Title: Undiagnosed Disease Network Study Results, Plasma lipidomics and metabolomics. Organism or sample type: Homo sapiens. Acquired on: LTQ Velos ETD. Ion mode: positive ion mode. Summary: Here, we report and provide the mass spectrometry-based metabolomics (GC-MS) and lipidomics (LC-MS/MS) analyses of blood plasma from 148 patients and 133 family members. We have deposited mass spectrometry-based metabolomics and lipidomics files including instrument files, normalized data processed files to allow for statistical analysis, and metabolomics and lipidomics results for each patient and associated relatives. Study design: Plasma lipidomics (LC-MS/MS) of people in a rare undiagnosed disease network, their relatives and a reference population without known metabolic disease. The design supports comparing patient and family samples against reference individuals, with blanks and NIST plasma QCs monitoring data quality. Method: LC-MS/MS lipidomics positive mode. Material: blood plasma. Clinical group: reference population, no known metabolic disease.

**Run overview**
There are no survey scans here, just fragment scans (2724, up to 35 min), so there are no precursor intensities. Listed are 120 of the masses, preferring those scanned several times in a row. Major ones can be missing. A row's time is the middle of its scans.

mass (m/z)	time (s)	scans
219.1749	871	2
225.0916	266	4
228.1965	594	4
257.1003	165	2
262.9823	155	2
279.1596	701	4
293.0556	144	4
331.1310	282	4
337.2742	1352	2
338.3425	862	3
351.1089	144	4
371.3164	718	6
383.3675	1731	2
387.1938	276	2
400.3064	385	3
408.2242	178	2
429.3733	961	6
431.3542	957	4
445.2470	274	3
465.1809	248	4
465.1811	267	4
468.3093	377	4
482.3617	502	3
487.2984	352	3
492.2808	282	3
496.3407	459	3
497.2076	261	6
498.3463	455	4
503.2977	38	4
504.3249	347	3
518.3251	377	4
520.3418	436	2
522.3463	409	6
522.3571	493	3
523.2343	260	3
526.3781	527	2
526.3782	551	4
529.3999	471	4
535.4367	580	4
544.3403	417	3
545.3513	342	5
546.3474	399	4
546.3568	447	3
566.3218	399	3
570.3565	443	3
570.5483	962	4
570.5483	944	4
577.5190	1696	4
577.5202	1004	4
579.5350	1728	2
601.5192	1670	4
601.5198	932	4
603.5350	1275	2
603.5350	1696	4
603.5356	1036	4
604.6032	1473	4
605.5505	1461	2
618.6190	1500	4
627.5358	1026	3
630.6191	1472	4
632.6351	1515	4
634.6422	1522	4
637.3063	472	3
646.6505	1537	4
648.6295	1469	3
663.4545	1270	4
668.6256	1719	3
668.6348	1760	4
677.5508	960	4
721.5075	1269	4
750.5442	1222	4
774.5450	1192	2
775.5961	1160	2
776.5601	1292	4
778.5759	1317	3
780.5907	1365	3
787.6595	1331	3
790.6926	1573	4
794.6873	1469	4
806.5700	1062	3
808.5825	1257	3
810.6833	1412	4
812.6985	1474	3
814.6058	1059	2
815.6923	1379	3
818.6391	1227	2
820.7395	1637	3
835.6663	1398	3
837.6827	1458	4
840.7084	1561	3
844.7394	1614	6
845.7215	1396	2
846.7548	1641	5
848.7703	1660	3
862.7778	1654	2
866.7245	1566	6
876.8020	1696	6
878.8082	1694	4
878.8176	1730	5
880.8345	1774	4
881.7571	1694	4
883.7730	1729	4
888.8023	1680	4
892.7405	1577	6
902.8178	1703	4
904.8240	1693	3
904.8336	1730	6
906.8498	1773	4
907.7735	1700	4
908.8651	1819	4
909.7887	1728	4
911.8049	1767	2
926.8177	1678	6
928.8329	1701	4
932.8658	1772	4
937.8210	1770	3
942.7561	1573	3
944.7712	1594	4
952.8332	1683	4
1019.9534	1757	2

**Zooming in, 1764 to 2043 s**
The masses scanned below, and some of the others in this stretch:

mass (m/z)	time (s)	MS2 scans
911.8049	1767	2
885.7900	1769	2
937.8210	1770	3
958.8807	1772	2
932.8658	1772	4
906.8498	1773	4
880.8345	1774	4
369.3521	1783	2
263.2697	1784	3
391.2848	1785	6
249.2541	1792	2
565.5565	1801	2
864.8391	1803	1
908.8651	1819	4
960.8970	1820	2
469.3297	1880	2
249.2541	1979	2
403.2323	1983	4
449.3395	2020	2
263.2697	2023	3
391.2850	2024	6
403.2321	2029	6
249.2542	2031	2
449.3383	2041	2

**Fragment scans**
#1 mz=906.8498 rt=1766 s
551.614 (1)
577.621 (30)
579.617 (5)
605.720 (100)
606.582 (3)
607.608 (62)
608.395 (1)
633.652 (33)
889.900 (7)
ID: Ion formula probably C57H112NO6+.

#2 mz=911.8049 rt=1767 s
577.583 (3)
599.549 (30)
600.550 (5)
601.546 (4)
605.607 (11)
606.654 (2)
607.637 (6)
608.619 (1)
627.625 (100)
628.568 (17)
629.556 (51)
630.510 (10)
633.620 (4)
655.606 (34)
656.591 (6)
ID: The ion is C57H108NaO6+. A better scan would help confirm this.

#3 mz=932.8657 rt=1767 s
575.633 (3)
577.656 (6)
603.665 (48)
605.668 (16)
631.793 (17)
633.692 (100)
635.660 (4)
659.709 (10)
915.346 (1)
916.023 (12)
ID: C59H114NO6+; most likely C59H110O6 as [M+NH4]+. No structure assigned.
Peak formulas, by exact mass: m/z 659.709 C46H91O+; m/z 633.692 C44H89O+

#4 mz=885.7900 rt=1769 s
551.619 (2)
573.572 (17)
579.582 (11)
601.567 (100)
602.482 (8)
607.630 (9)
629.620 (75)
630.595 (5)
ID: The ion is C55H106NaO6+. A better scan would help confirm this.

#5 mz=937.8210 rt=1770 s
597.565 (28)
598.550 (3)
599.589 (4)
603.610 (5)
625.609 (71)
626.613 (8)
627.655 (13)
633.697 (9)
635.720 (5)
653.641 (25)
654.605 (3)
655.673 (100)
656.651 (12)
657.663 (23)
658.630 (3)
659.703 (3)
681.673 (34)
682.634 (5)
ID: Elutes with scan 3, and together they fit one molecule, C59H110O6, as [M+NH4]+ there and [M+Na]+ here. That would make the ion C59H110NaO6+.

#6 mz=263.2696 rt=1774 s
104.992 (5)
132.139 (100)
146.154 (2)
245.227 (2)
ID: Ion formula probably C14H35N2O2+.
Peak formulas, by exact mass: m/z 132.139 C7H18NO+ (loss of C7H17NO)

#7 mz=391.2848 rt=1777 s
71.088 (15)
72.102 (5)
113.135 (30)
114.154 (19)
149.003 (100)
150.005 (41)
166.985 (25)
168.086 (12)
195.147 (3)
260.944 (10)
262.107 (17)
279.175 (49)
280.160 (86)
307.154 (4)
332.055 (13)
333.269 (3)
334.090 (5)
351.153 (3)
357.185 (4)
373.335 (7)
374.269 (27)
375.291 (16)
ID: Ion formula probably C24H39O4+. Some main peaks are unassigned, so the spectrum may be mixed.

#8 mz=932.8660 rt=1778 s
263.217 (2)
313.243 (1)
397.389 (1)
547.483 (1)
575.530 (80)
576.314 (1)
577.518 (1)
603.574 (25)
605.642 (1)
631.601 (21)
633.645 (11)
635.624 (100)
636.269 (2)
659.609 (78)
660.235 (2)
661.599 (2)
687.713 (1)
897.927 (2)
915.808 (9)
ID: Ion formula probably C59H114NO6+.
Peak formulas, by exact mass: m/z 631.601 C42H79O3+; m/z 603.574 C40H75O3+; m/z 575.530 C37H69NO3+•

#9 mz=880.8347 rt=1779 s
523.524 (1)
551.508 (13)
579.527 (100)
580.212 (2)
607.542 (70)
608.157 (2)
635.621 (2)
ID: The ion is C55H110NO6+. A better scan would help confirm this.

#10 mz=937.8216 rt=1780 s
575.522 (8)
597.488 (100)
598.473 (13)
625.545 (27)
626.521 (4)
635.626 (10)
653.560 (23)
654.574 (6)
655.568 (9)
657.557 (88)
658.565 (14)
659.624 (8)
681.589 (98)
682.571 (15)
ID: This mass peaks at the same time as that of scan 3, and the two masses fit one molecule, C59H110O6, as [M+NH4]+ there and [M+Na]+ here. That would make the ion C59H110NaO6+.

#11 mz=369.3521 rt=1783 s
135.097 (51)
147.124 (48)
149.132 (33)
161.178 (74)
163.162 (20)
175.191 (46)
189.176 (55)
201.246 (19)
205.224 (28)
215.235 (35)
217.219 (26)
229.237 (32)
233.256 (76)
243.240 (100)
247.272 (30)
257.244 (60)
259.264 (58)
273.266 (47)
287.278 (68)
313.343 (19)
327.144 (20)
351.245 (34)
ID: The ion is C27H45+. A better scan would help confirm this. Some main peaks are unassigned, so the spectrum may be mixed.

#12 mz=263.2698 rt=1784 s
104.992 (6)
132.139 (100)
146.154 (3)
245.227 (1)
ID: Ion formula probably C14H35N2O2+.
Peak formulas, by exact mass: m/z 132.139 C7H18NO+ (loss of C7H17NO)

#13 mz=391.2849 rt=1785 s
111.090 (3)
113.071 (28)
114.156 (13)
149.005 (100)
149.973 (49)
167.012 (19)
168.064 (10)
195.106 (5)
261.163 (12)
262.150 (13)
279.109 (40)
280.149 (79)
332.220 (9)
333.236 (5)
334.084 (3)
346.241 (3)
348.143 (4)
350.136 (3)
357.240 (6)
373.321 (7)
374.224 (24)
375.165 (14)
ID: Ion formula probably C24H39O4+. A better scan would help confirm this. Some main peaks are unassigned, so the spectrum may be mixed.

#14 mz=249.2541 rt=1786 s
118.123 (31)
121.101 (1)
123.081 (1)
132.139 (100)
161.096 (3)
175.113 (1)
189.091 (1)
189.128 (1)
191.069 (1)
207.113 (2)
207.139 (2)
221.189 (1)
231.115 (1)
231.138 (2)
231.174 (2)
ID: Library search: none. No formula scored well. Fragments with one fitting formula: 132.139 C7H18NO+, 118.123 C6H16NO+.

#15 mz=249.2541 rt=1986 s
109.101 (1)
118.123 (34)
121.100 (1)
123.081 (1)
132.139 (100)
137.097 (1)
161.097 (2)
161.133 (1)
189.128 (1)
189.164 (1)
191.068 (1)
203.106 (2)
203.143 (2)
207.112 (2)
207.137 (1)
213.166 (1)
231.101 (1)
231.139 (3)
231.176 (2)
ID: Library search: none. No formula scored well. Fragments with one fitting formula: 132.139 C7H18NO+, 118.123 C6H16NO+.

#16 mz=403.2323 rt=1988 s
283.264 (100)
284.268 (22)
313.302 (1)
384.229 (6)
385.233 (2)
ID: Ion formula probably C20H35O8+.

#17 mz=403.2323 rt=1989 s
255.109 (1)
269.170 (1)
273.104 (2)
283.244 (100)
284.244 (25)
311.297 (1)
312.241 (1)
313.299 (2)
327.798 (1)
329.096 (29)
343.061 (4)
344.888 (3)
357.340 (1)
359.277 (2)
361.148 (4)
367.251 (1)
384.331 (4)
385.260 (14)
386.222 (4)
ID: Ion formula probably C20H35O8+. A better scan would help confirm this. Some main peaks are unassigned, so the spectrum may be mixed.

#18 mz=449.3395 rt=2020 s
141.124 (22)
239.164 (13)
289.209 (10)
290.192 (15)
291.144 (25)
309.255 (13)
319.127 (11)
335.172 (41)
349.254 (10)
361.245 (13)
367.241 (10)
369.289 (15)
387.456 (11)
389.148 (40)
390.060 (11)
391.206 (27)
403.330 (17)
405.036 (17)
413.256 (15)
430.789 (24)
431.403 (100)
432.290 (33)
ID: Ion formula probably C26H45N2O4+. A better scan would help confirm this. Some main peaks are unassigned, so the spectrum may be mixed.

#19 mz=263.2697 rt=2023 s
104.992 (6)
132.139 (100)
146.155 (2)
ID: Ion formula probably C14H35N2O2+.
Peak formulas, by exact mass: m/z 132.139 C7H18NO+ (loss of C7H17NO)

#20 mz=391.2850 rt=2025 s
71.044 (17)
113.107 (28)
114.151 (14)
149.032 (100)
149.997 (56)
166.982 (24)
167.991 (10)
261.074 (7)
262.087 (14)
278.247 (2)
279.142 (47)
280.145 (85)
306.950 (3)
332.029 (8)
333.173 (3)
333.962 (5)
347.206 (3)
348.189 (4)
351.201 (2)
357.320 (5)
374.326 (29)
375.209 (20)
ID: The ion is C24H39O4+. A better scan would help confirm this. Some main peaks are unassigned, so the spectrum may be mixed.

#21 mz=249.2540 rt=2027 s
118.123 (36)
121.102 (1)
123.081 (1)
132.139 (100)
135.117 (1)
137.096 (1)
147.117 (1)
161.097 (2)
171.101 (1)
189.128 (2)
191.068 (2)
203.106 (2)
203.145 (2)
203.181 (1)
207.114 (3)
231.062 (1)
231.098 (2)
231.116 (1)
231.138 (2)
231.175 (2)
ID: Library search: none. No formula scored well. Fragments with one fitting formula: 132.139 C7H18NO+, 118.123 C6H16NO+.

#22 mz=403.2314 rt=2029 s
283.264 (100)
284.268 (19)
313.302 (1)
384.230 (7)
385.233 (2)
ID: Ion formula probably C20H35O8+. A better scan would help confirm this.

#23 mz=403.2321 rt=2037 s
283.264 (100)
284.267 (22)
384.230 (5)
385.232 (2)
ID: Ion formula probably C20H35O8+. A better scan would help confirm this.

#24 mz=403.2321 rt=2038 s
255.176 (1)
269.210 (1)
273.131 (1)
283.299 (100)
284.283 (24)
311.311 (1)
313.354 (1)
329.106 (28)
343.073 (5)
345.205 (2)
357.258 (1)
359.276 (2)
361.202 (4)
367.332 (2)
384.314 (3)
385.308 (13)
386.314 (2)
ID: Ion formula probably C20H35O8+. A better scan would help confirm this. Some main peaks are unassigned, so the spectrum may be mixed.

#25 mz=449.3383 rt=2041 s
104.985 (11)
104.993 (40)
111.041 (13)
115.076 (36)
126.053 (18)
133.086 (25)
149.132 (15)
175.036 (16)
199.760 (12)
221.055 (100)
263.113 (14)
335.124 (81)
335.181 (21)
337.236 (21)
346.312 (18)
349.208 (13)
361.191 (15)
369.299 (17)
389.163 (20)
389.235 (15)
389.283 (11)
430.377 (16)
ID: Ion formula probably C26H45N2O4+.

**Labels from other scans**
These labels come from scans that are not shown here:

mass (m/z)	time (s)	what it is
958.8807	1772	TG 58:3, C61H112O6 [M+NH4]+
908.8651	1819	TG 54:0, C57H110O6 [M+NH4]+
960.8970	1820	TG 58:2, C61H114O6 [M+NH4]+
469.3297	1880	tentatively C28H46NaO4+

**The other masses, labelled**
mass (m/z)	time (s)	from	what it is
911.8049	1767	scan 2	probably C57H108NaO6+
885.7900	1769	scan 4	probably C55H106NaO6+
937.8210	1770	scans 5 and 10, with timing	probably [M+Na]+ of the molecule that gives 932.8658 (C59H110O6)
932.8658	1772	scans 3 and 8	probably C59H110O6 [M+NH4]+
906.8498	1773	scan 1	tentatively C57H112NO6+
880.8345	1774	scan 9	probably C55H110NO6+
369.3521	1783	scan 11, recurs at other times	probably C27H45+ (the spectrum may be mixed) (perhaps background, or a peak's tail)
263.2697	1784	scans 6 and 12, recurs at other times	tentatively C14H35N2O2+ (perhaps background, or a peak's tail)
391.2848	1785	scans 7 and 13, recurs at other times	tentatively C24H39O4+ (the spectrum may be mixed) (perhaps background, or a peak's tail)
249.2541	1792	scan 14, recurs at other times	not assigned (perhaps background, or a peak's tail)
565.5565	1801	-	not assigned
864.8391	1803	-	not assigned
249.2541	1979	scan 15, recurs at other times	not assigned (perhaps background, or a peak's tail)
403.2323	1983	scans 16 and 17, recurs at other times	tentatively C20H35O8+ (perhaps background, or a peak's tail)
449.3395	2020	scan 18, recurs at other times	tentatively C26H45N2O4+ (the spectrum may be mixed) (perhaps background, or a peak's tail)
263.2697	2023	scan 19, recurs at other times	tentatively C14H35N2O2+ (perhaps background, or a peak's tail)
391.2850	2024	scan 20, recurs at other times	probably C24H39O4+ (the spectrum may be mixed) (perhaps background, or a peak's tail)
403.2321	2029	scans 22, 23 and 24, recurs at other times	tentatively C20H35O8+ (perhaps background, or a peak's tail)
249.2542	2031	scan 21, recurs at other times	not assigned (perhaps background, or a peak's tail)
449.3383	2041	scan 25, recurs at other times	tentatively C26H45N2O4+ (perhaps background, or a peak's tail)

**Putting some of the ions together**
- At 1772 s, 2 masses probably come from one molecule, C59H110O6: 932.8658 [M+NH4]+ and 937.8210 [M+Na]+.